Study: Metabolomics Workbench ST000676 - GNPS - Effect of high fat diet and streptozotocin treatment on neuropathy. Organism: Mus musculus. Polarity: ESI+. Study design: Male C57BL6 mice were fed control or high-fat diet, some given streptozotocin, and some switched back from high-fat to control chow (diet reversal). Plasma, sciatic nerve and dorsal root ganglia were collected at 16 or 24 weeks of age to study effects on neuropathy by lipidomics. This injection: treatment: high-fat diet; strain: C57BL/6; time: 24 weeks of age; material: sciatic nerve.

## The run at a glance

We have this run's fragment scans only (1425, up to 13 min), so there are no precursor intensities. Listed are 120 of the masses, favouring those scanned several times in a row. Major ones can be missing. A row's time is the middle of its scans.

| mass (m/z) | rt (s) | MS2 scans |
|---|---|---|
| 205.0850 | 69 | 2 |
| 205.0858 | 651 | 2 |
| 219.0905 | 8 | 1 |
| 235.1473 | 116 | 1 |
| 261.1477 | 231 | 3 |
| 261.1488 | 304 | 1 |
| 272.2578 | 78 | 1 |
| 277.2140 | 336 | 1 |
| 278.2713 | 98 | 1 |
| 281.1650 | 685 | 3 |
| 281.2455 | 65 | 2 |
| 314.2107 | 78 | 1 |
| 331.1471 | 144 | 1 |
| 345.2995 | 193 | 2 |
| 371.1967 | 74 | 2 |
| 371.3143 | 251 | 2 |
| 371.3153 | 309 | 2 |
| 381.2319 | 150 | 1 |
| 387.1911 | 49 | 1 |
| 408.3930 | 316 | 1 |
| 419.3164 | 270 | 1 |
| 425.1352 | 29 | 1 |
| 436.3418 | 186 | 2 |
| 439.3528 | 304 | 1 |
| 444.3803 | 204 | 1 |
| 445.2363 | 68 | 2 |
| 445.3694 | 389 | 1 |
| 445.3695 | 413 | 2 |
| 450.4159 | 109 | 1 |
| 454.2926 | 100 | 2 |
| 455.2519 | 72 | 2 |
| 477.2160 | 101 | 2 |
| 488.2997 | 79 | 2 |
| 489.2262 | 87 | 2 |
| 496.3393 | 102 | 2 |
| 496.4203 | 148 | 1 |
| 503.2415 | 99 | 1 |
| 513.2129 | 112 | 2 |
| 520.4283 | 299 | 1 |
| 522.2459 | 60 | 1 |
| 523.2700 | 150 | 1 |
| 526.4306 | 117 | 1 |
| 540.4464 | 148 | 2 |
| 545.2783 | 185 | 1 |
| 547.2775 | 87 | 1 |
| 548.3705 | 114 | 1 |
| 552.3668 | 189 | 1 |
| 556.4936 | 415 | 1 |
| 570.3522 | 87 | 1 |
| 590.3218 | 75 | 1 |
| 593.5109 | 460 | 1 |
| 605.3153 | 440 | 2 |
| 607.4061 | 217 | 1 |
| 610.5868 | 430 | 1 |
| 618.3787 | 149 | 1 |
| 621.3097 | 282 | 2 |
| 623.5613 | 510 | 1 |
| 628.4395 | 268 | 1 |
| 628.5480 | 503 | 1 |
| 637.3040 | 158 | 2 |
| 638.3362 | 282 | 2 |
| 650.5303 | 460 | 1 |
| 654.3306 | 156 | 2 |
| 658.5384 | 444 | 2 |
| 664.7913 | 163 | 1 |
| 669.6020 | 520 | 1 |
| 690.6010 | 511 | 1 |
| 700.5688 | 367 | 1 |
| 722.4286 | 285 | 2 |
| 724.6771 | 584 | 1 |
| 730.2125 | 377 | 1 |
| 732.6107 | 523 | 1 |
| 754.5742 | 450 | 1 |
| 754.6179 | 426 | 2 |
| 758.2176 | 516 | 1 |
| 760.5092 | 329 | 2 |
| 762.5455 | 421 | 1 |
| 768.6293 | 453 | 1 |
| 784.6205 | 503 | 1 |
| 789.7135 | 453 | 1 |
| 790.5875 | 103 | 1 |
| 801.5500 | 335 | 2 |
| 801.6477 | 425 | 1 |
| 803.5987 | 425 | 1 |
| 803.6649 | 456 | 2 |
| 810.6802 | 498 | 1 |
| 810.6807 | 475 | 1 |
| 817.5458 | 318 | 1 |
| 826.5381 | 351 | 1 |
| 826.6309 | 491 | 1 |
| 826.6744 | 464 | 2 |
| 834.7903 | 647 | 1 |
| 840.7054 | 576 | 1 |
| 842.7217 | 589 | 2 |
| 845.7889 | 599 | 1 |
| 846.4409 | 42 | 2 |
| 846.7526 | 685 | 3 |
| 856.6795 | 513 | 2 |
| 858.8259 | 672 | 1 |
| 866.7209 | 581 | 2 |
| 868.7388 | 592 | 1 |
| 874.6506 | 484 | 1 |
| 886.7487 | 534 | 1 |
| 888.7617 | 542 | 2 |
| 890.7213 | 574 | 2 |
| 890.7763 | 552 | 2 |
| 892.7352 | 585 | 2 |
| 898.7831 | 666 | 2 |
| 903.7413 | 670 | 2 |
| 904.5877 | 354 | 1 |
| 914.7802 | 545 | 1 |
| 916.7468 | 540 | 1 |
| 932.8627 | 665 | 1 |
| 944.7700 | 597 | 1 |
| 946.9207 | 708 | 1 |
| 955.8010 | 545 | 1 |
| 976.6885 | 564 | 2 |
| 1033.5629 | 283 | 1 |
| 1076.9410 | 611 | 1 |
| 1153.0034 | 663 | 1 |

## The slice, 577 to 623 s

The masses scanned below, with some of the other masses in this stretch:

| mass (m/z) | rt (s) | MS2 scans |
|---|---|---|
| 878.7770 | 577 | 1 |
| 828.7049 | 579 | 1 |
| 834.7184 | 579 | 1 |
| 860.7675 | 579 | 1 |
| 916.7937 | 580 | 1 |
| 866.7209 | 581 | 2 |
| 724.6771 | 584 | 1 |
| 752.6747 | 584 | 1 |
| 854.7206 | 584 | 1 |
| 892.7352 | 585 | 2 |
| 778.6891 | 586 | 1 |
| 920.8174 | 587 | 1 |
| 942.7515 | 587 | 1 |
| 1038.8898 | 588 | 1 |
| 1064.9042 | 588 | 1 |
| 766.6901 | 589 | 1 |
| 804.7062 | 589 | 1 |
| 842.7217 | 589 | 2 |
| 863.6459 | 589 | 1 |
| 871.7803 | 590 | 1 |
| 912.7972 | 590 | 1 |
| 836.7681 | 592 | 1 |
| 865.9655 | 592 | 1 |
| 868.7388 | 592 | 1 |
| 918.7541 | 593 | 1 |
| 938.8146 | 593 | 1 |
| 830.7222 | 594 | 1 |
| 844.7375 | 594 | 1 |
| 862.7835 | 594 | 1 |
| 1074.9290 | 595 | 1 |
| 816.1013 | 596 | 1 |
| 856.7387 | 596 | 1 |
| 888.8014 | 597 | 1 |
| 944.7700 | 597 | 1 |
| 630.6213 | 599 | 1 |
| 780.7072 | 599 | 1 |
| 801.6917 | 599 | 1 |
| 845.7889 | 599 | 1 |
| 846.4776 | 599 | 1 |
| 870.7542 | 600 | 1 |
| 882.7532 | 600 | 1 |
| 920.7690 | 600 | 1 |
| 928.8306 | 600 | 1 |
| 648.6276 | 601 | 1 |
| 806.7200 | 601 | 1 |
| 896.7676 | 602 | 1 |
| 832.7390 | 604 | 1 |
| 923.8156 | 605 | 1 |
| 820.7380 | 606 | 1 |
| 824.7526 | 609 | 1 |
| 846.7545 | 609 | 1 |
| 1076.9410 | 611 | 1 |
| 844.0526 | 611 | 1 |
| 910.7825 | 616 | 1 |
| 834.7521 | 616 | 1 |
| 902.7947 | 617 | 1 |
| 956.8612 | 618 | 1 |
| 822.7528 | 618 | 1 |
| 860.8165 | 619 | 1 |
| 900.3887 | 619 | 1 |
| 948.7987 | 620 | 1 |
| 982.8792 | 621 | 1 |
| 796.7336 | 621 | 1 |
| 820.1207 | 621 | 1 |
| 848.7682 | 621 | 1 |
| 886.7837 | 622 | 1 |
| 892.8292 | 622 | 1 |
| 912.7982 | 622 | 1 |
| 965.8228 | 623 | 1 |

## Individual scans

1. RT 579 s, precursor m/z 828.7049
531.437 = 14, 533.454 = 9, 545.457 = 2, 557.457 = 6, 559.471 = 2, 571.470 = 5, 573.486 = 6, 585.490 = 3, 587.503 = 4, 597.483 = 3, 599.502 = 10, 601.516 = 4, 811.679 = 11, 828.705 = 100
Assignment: Level 3: TG 49:5 | C52H90O6 | [M+NH4]+.
Fragment ions: 531.437: C34H59O4+; 533.454: C34H61O4+; 545.457: C35H61O4+; 557.457: C36H61O4+; 559.471: C36H63O4+; 571.470: C37H63O4+; 573.486: C37H65O4+; 585.490: C38H65O4+; 587.503: C38H67O4+; 597.483: C39H65O4+; 599.502: C39H67O4+; 601.516: C39H69O4+; 811.679: C52H91O6+ loss of NH3; 828.705: C52H94NO6+ precursor

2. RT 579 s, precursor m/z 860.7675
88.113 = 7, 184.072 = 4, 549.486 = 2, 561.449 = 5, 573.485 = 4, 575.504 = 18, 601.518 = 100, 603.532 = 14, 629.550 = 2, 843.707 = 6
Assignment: Ion C54H102NO6+, likely [M+NH4]+ of C54H98O6; structure open.
Fragment ions: 561.449: C35H61O5+; 573.485: C37H65O4+; 575.504: C37H67O4+; 601.518: C39H69O4+; 603.532: C39H71O4+

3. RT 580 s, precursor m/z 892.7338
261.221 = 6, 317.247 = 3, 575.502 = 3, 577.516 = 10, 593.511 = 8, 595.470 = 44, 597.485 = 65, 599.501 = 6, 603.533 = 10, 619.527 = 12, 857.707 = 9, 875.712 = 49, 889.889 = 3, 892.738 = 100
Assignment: triacylglycerol; TG 54:8; C57H94O6; [M+NH4]+. Sum composition; the individual chains are not resolved.
Fragment ions: 261.221: C18H29O+; 575.502: C37H67O4+; 577.516: C37H69O4+; 593.511: C37H69O5+; 595.470: C39H63O4+; 597.485: C39H65O4+; 599.501: C39H67O4+; 603.533: C39H71O4+; 619.527: C39H71O5+; 875.712: C57H95O6+ loss of NH3; 892.738: C57H98NO6+ precursor

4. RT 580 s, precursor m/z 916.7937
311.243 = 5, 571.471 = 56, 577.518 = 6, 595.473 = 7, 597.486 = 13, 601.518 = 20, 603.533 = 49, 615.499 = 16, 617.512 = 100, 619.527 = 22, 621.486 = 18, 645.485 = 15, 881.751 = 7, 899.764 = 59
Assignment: Ion C57H106NO7+, likely [M+NH4]+ of C57H102O7; structure open.
Fragment ions: 571.471: C37H63O4+; 577.518: C37H69O4+; 601.518: C39H69O4+; 603.533: C39H71O4+; 615.499: C39H67O5+; 617.512: C39H69O5+; 619.527: C39H71O5+; 881.751: C57H101O6+ loss of H2O + NH3; 899.764: C57H103O7+ loss of NH3

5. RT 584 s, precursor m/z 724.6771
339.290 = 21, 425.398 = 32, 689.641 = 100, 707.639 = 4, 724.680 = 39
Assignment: Fragments are those of a diacylglycerol. Mass fits DG 18:1_24:0, C45H86O5, as [M+NH4]+.
Fragment ions: 339.290: C21H39O3+; 425.398: C27H53O3+; 689.641: C45H85O4+ loss of H2O + NH3; 724.680: C45H90NO5+ precursor

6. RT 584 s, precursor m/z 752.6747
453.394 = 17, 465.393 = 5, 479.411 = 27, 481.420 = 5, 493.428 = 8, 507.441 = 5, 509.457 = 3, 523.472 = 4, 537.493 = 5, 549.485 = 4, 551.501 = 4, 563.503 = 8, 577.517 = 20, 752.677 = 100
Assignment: triacylglycerol; TG 43:1; C46H86O6; [M+NH4]+. Only the total of carbons and double bonds is known.
Fragment ions: 453.394: C28H53O4+; 465.393: C29H53O4+; 479.411: C30H55O4+; 481.420: C30H57O4+; 507.441: C32H59O4+; 509.457: C32H61O4+; 523.472: C33H63O4+; 549.485: C35H65O4+; 551.501: C35H67O4+; 563.503: C36H67O4+; 577.517: C37H69O4+; 752.677: C46H90NO6+ precursor

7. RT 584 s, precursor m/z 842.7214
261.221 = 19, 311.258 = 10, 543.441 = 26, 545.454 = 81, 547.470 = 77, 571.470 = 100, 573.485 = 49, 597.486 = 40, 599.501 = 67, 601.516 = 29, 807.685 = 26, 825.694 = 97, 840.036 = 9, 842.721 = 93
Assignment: triacylglycerol; TG 50:5; C53H92O6; [M+NH4]+.
Fragment ions: 261.221: C18H29O+; 311.258: C19H35O3+; 543.441: C35H59O4+; 545.454: C35H61O4+; 547.470: C35H63O4+; 571.470: C37H63O4+; 573.485: C37H65O4+; 597.486: C39H65O4+; 599.501: C39H67O4+; 601.516: C39H69O4+; 807.685: C53H91O5+ loss of H2O + NH3; 825.694: C53H93O6+ loss of NH3; 842.721: C53H96NO6+ precursor

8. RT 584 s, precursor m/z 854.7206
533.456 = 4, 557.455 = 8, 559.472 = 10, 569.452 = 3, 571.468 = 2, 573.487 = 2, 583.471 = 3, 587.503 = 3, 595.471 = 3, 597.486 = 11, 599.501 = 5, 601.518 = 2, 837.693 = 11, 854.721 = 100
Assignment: triacylglycerol; TG 51:6; C54H92O6; [M+NH4]+.
Fragment ions: 533.456: C34H61O4+; 557.455: C36H61O4+; 559.472: C36H63O4+; 569.452: C37H61O4+; 571.468: C37H63O4+; 573.487: C37H65O4+; 583.471: C38H63O4+; 587.503: C38H67O4+; 595.471: C39H63O4+; 597.486: C39H65O4+; 599.501: C39H67O4+; 601.518: C39H69O4+; 837.693: C54H93O6+ loss of NH3; 854.721: C54H96NO6+ precursor

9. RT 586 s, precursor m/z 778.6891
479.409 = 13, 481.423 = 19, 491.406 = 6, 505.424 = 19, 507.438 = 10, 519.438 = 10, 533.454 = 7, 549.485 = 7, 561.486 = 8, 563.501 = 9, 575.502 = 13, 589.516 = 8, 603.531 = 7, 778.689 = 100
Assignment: Lipid: TG 45:2 (C48H88O6, [M+NH4]+). Only the total of carbons and double bonds is known.
Fragment ions: 479.409: C30H55O4+; 481.423: C30H57O4+; 491.406: C31H55O4+; 505.424: C32H57O4+; 507.438: C32H59O4+; 519.438: C33H59O4+; 533.454: C34H61O4+; 549.485: C35H65O4+; 561.486: C36H65O4+; 563.501: C36H67O4+; 575.502: C37H67O4+; 589.516: C38H69O4+; 603.531: C39H71O4+; 778.689: C48H92NO6+ precursor

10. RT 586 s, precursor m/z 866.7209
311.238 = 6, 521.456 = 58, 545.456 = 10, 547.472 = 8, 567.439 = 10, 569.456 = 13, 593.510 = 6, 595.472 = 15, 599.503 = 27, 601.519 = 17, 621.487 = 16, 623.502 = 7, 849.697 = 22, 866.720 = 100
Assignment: triacylglycerol; TG 52:7; C55H92O6; [M+NH4]+.
Fragment ions: 521.456: C33H61O4+; 545.456: C35H61O4+; 547.472: C35H63O4+; 567.439: C37H59O4+; 569.456: C37H61O4+; 593.510: C37H69O5+; 595.472: C39H63O4+; 599.503: C39H67O4+; 601.519: C39H69O4+; 621.487: C41H65O4+; 623.502: C41H67O4+; 849.697: C55H93O6+ loss of NH3; 866.720: C55H96NO6+ precursor

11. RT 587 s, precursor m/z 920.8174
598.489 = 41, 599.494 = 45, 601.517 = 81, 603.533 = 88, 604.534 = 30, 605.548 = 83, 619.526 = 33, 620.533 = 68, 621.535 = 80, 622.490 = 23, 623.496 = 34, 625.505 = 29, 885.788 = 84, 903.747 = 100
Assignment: Best ion formula, uncertain: C57H110NO7+.
Fragment ions: 603.533: C39H71O4+; 605.548: C39H73O4+; 619.526: C39H71O5+; 620.533: C39H72O5+•; 621.535: C38H71NO5+•; 625.505: C37H69O7+; 885.788: C57H105O6+ loss of H2O + NH3

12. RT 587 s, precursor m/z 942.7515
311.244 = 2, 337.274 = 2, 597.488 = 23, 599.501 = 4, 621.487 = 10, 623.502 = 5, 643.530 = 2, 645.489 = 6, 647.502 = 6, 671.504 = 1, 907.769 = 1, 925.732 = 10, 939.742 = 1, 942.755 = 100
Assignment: triacylglycerol; TG 58:11; C61H96O6; [M+NH4]+.
Fragment ions: 337.274: C21H37O3+; 597.488: C39H65O4+; 599.501: C39H67O4+; 621.487: C41H65O4+; 623.502: C41H67O4+; 643.530: C41H71O5+; 645.489: C43H65O4+; 647.502: C43H67O4+; 671.504: C45H67O4+; 942.755: C61H100NO6+ precursor

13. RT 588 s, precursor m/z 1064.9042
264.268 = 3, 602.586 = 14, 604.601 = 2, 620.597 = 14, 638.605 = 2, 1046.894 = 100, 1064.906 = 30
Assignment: Ion C64H122NO10+, likely [M+H]+ of C64H121NO10; structure open. Likely class: Sphingolipids.
Structure candidates for C64H121NO10 [M+H]+, most likely first: 29% CCCCCCC=CCCCCCCCCCC(=O)OC1C(OCC(NC(=O)C(O)CCCCCCCCCCCCCCCCCCCC)C(O)C=CCCCCCCCCCCCCC)OC(CO)C(O)C1O; 71% other
Fragment ions: 602.586: C40H76NO2+; 620.597: C40H78NO3+; 1046.894: C64H120NO9+ loss of H2O; 1064.906: C64H122NO10+ precursor

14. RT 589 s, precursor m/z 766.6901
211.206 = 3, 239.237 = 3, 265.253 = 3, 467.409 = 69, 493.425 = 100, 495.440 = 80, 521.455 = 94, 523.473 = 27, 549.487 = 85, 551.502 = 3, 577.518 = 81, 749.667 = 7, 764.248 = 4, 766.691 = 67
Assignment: [M+NH4]+ of TG 44:1, C47H88O6 (rule-based lipid annotation). Sum composition; the individual chains are not resolved.
Fragment ions: 467.409: C29H55O4+; 493.425: C31H57O4+; 495.440: C31H59O4+; 521.455: C33H61O4+; 523.473: C33H63O4+; 549.487: C35H65O4+; 577.518: C37H69O4+; 749.667: C47H89O6+ loss of NH3; 766.691: C47H92NO6+ precursor

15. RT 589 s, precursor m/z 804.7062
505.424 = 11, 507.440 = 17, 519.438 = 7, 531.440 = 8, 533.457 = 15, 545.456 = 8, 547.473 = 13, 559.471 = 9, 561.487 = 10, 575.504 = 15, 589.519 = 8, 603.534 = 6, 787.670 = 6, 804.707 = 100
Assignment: Composition C50H94NO6+; not identified further.
Fragment ions: 505.424: C32H57O4+; 507.440: C32H59O4+; 519.438: C33H59O4+; 531.440: C34H59O4+; 533.457: C34H61O4+; 545.456: C35H61O4+; 547.473: C35H63O4+; 559.471: C36H63O4+; 561.487: C36H65O4+; 575.504: C37H67O4+; 589.519: C38H69O4+; 603.534: C39H71O4+; 804.707: C50H94NO6+ precursor

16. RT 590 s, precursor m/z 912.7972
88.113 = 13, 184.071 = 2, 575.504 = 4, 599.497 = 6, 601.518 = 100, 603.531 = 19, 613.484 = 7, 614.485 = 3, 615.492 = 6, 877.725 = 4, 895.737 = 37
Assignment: Ion C58H106NO6+, likely [M+NH4]+ of C58H102O6; structure open.
Fragment ions: 575.504: C37H67O4+; 599.497: C39H67O4+; 601.518: C39H69O4+; 603.531: C39H71O4+; 613.484: C39H65O5+; 615.492: C39H67O5+

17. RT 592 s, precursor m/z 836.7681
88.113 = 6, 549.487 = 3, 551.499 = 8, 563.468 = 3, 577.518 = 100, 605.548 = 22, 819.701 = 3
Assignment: Level 3: TG 49:1 | C52H98O6 | [M+NH4]+. Only the total of carbons and double bonds is known.
Fragment ions: 88.113: C5H14N+; 551.499: C35H67O4+; 577.518: C37H69O4+; 605.548: C39H73O4+

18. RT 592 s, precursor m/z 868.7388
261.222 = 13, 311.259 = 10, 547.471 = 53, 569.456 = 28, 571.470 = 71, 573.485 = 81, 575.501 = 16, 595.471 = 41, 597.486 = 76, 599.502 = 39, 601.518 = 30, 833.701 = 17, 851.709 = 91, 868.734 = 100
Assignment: [M+NH4]+ of TG 52:6, C55H94O6 (rule-based lipid annotation).
Fragment ions: 261.222: C18H29O+; 311.259: C19H35O3+; 547.471: C35H63O4+; 569.456: C37H61O4+; 571.470: C37H63O4+; 573.485: C37H65O4+; 575.501: C37H67O4+; 595.471: C39H63O4+; 597.486: C39H65O4+; 599.502: C39H67O4+; 601.518: C39H69O4+; 833.701: C55H93O5+ loss of H2O + NH3; 851.709: C55H95O6+ loss of NH3; 868.734: C55H98NO6+ precursor

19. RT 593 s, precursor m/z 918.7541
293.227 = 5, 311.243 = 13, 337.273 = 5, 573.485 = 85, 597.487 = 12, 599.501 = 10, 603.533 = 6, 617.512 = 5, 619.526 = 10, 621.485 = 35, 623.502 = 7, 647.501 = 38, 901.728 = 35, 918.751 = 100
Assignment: Lipid: TG 56:9 (C59H96O6, [M+NH4]+). Sum composition; the individual chains are not resolved.
Fragment ions: 293.227: C22H29+; 337.273: C21H37O3+; 573.485: C37H65O4+; 597.487: C39H65O4+; 599.501: C39H67O4+; 603.533: C39H71O4+; 617.512: C39H69O5+; 619.526: C39H71O5+; 621.485: C41H65O4+; 623.502: C41H67O4+; 647.501: C43H67O4+; 901.728: C59H97O6+ loss of NH3; 918.751: C59H100NO6+ precursor

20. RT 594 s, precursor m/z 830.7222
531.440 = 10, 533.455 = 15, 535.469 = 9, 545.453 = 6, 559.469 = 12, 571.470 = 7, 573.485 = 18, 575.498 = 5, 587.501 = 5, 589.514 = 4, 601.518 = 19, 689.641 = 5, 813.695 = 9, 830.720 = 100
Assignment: Lipid: TG 49:4 (C52H92O6, [M+NH4]+). Only the total of carbons and double bonds is known.
Fragment ions: 531.440: C34H59O4+; 533.455: C34H61O4+; 535.469: C34H63O4+; 545.453: C35H61O4+; 559.469: C36H63O4+; 571.470: C37H63O4+; 573.485: C37H65O4+; 575.498: C37H67O4+; 587.501: C38H67O4+; 589.514: C38H69O4+; 601.518: C39H69O4+; 689.641: C45H85O4+; 813.695: C52H93O6+ loss of NH3; 830.720: C52H96NO6+ precursor

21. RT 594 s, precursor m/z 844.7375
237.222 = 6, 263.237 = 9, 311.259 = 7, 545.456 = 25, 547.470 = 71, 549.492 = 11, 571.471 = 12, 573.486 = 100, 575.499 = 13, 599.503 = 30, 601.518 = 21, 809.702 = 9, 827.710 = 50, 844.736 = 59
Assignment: Lipid: TG 50:4 (C53H94O6, [M+NH4]+). Only the total of carbons and double bonds is known.
Fragment ions: 237.222: C16H29O+; 263.237: C18H31O+; 311.259: C19H35O3+; 545.456: C35H61O4+; 547.470: C35H63O4+; 571.471: C37H63O4+; 573.486: C37H65O4+; 575.499: C37H67O4+; 599.503: C39H67O4+; 601.518: C39H69O4+; 809.702: C53H93O5+ loss of H2O + NH3; 827.710: C53H95O6+ loss of NH3; 844.736: C53H98NO6+ precursor

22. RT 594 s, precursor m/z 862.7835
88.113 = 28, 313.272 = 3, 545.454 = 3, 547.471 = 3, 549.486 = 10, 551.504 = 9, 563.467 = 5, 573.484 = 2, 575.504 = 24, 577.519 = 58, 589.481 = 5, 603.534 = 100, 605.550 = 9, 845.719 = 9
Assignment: Composition C54H104NO6+; not identified further.
Fragment ions: 549.486: C35H65O4+; 551.504: C35H67O4+; 563.467: C35H63O5+; 575.504: C37H67O4+; 577.519: C37H69O4+; 603.534: C39H71O4+; 605.550: C39H73O4+

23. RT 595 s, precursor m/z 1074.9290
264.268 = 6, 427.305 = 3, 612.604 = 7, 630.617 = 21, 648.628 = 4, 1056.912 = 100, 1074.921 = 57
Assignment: Ion C66H124NO9+, likely [M+H]+ of C66H123NO9; structure open.
Structure candidates for C66H123NO9 [M+H]+, most likely first: 17% CCCCCCC=CCCCCCCCCCC(=O)OC1C(OCC(NC(=O)CCCCCCCCCCCCCC=CCCCCCCCC)C(O)C=CCCCCCCCCCCCCC)OC(CO)C(O)C1O (in silico); 83% other
Fragment ions: 264.268: C18H34N+; 612.604: C42H78NO+; 630.617: C42H80NO2+; 1056.912: C66H122NO8+ loss of H2O; 1074.921: C66H124NO9+ precursor

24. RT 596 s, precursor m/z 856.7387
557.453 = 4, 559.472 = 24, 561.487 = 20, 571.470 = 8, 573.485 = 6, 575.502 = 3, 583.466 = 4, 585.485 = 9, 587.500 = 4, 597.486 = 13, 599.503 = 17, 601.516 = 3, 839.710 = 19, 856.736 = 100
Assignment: Level 3: TG 51:5 | C54H94O6 | [M+NH4]+.
Fragment ions: 557.453: C36H61O4+; 559.472: C36H63O4+; 561.487: C36H65O4+; 571.470: C37H63O4+; 573.485: C37H65O4+; 575.502: C37H67O4+; 585.485: C38H65O4+; 587.500: C38H67O4+; 597.486: C39H65O4+; 599.503: C39H67O4+; 601.516: C39H69O4+; 839.710: C54H95O6+ loss of NH3; 856.736: C54H98NO6+ precursor

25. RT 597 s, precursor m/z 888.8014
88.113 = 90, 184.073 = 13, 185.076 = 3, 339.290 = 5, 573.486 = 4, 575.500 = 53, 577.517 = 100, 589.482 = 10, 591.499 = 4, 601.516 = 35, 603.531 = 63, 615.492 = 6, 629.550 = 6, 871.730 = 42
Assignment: Composition C56H106NO6+; not identified further. Likely class: Glycerolipids.
Fragment ions: 339.290: C21H39O3+; 573.486: C37H65O4+; 575.500: C37H67O4+; 577.517: C37H69O4+; 589.482: C37H65O5+; 601.516: C39H69O4+; 603.531: C39H71O4+; 629.550: C41H73O4+

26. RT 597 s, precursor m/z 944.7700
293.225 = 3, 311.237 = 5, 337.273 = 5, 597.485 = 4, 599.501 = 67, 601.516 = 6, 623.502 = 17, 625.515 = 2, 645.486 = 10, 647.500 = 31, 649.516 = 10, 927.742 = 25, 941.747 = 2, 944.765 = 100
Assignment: triacylglycerol; TG 58:10; C61H98O6; [M+NH4]+. Only the total of carbons and double bonds is known.
Fragment ions: 293.225: C22H29+; 311.237: C22H31O+; 337.273: C21H37O3+; 597.485: C39H65O4+; 599.501: C39H67O4+; 601.516: C39H69O4+; 623.502: C41H67O4+; 645.486: C43H65O4+; 647.500: C43H67O4+; 649.516: C43H69O4+; 927.742: C61H99O6+ loss of NH3; 944.765: C61H102NO6+ precursor

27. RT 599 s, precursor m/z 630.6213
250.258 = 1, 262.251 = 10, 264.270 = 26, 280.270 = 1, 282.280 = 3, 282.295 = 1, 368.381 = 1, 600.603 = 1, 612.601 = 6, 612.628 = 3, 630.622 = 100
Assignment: Ranked ion formulas (unconfirmed): C42H80NO2+ 0.32. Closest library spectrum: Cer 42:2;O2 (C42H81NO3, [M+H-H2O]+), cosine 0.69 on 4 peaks; too weak to name it.

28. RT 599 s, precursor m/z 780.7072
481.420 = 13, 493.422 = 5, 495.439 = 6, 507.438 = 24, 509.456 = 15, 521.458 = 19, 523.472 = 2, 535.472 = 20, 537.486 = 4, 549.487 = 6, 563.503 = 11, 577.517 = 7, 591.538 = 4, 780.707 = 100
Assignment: Level 3: TG 45:1 | C48H90O6 | [M+NH4]+.
Fragment ions: 493.422: C31H57O4+; 495.439: C31H59O4+; 507.438: C32H59O4+; 509.456: C32H61O4+; 521.458: C33H61O4+; 523.472: C33H63O4+; 535.472: C34H63O4+; 537.486: C34H65O4+; 549.487: C35H65O4+; 563.503: C36H67O4+; 577.517: C37H69O4+; 780.707: C48H94NO6+ precursor

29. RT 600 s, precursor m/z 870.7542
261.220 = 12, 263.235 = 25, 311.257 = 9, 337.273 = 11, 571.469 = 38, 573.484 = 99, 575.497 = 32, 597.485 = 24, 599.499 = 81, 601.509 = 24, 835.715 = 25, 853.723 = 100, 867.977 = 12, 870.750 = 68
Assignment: Composition C55H100NO6+; not identified further.
Fragment ions: 261.220: C18H29O+; 263.235: C18H31O+; 311.257: C19H35O3+; 337.273: C21H37O3+; 571.469: C37H63O4+; 573.484: C37H65O4+; 597.485: C39H65O4+; 599.499: C39H67O4+; 601.509: C38H67NO4+•; 835.715: C55H95O5+ loss of H2O + NH3; 853.723: C55H97O6+ loss of NH3; 870.750: C55H100NO6+ precursor

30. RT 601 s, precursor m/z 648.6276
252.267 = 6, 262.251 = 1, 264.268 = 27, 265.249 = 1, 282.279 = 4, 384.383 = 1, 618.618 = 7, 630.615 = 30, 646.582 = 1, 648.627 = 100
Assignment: [M+H]+ of Cer 18:1;O2/24:1, C42H81NO3 (rule-based lipid annotation).
Fragment ions: 252.267: C17H34N+; 264.268: C18H34N+; 282.279: C18H36NO+; 384.383: C24H50NO2+; 618.618: C41H80NO2+ loss of CH2O; 630.615: C42H80NO2+ loss of H2O; 648.627: C42H82NO3+ precursor

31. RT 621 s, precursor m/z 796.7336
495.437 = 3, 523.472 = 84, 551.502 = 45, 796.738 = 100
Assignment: Ion C49H98NO6+, likely [M+NH4]+ of C49H94O6; structure open.
Fragment ions: 523.472: C33H63O4+; 551.502: C35H67O4+; 796.738: C49H98NO6+ precursor

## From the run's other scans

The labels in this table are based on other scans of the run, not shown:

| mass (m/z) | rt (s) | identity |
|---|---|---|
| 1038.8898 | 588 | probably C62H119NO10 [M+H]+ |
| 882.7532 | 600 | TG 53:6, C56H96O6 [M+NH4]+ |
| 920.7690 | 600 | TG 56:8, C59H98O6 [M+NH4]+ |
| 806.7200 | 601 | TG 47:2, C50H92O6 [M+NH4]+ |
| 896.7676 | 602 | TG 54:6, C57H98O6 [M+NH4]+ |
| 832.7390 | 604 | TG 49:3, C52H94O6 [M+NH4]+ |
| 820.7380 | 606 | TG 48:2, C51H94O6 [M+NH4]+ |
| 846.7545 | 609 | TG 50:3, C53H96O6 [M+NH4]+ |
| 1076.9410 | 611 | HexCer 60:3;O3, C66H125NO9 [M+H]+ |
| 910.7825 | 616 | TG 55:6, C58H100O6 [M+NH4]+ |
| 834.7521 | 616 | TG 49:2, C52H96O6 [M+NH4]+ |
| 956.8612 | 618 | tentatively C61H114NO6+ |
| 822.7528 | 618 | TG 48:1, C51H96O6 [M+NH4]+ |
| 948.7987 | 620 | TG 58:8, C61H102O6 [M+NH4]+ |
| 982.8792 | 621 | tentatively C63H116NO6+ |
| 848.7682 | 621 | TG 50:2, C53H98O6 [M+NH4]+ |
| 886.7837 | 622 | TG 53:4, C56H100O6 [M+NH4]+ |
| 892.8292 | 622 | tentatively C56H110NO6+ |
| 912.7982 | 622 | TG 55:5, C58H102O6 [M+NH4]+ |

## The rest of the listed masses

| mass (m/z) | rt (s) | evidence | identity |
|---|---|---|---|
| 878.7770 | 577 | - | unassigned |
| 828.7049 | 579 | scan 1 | TG 49:5, C52H90O6 [M+NH4]+ |
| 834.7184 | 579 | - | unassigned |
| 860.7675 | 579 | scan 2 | probably C54H98O6 [M+NH4]+ |
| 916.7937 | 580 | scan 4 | probably C57H102O7 [M+NH4]+ |
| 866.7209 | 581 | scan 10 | TG 52:7, C55H92O6 [M+NH4]+ |
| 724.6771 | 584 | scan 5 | DG 18:1_24:0, C45H86O5 [M+NH4]+ |
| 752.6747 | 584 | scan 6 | TG 43:1, C46H86O6 [M+NH4]+ |
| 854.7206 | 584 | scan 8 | TG 51:6, C54H92O6 [M+NH4]+ |
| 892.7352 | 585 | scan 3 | TG 54:8, C57H94O6 [M+NH4]+ |
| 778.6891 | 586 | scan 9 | TG 45:2, C48H88O6 [M+NH4]+ |
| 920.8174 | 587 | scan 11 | tentatively C57H110NO7+ |
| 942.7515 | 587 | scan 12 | TG 58:11, C61H96O6 [M+NH4]+ |
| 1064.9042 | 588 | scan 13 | probably C64H121NO10 [M+H]+ |
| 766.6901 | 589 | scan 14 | TG 44:1, C47H88O6 [M+NH4]+ |
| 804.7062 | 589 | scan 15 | C50H94NO6+ |
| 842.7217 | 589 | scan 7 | TG 50:5, C53H92O6 [M+NH4]+ |
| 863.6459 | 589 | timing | probably [M+K]+ of the molecule that gives 842.7217 (TG 50:5) |
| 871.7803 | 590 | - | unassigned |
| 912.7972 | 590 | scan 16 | probably C58H102O6 [M+NH4]+ |
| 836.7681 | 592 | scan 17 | TG 49:1, C52H98O6 [M+NH4]+ |
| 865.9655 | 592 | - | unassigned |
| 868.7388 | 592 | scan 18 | TG 52:6, C55H94O6 [M+NH4]+ |
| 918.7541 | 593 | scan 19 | TG 56:9, C59H96O6 [M+NH4]+ |
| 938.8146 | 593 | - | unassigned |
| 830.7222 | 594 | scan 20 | TG 49:4, C52H92O6 [M+NH4]+ |
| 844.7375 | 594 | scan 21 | TG 50:4, C53H94O6 [M+NH4]+ |
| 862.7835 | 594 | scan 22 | C54H104NO6+ |
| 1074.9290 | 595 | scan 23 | probably C66H123NO9 [M+H]+ |
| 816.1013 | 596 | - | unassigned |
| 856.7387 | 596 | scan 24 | TG 51:5, C54H94O6 [M+NH4]+ |
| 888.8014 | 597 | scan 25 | C56H106NO6+ |
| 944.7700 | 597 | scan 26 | TG 58:10, C61H98O6 [M+NH4]+ |
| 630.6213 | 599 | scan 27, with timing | probably [M+H-H2O]+ of the molecule that gives 648.6276 (Cer 18:1;O2/24:1) |
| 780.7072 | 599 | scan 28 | TG 45:1, C48H90O6 [M+NH4]+ |
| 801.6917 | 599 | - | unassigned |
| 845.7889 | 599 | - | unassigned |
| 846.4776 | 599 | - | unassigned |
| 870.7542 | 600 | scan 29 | C55H100NO6+ |
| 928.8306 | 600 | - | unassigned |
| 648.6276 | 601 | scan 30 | Cer 18:1;O2/24:1, C42H81NO3 [M+H]+ |
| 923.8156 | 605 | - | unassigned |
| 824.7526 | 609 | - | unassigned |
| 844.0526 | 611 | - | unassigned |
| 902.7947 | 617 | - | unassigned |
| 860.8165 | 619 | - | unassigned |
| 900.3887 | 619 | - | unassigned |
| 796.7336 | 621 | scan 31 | probably C49H94O6 [M+NH4]+ |
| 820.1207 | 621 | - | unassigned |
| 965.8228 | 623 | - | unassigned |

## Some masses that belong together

- At 589 s, 2 masses probably come from one molecule, TG 50:5 (C53H92O6): 842.7217 [M+NH4]+ and 863.6459 [M+K]+.
- At 601 s, 2 masses probably come from one molecule, Cer 18:1;O2/24:1 (C42H81NO3): 648.6276 [M+H]+ and 630.6213 [M+H-H2O]+.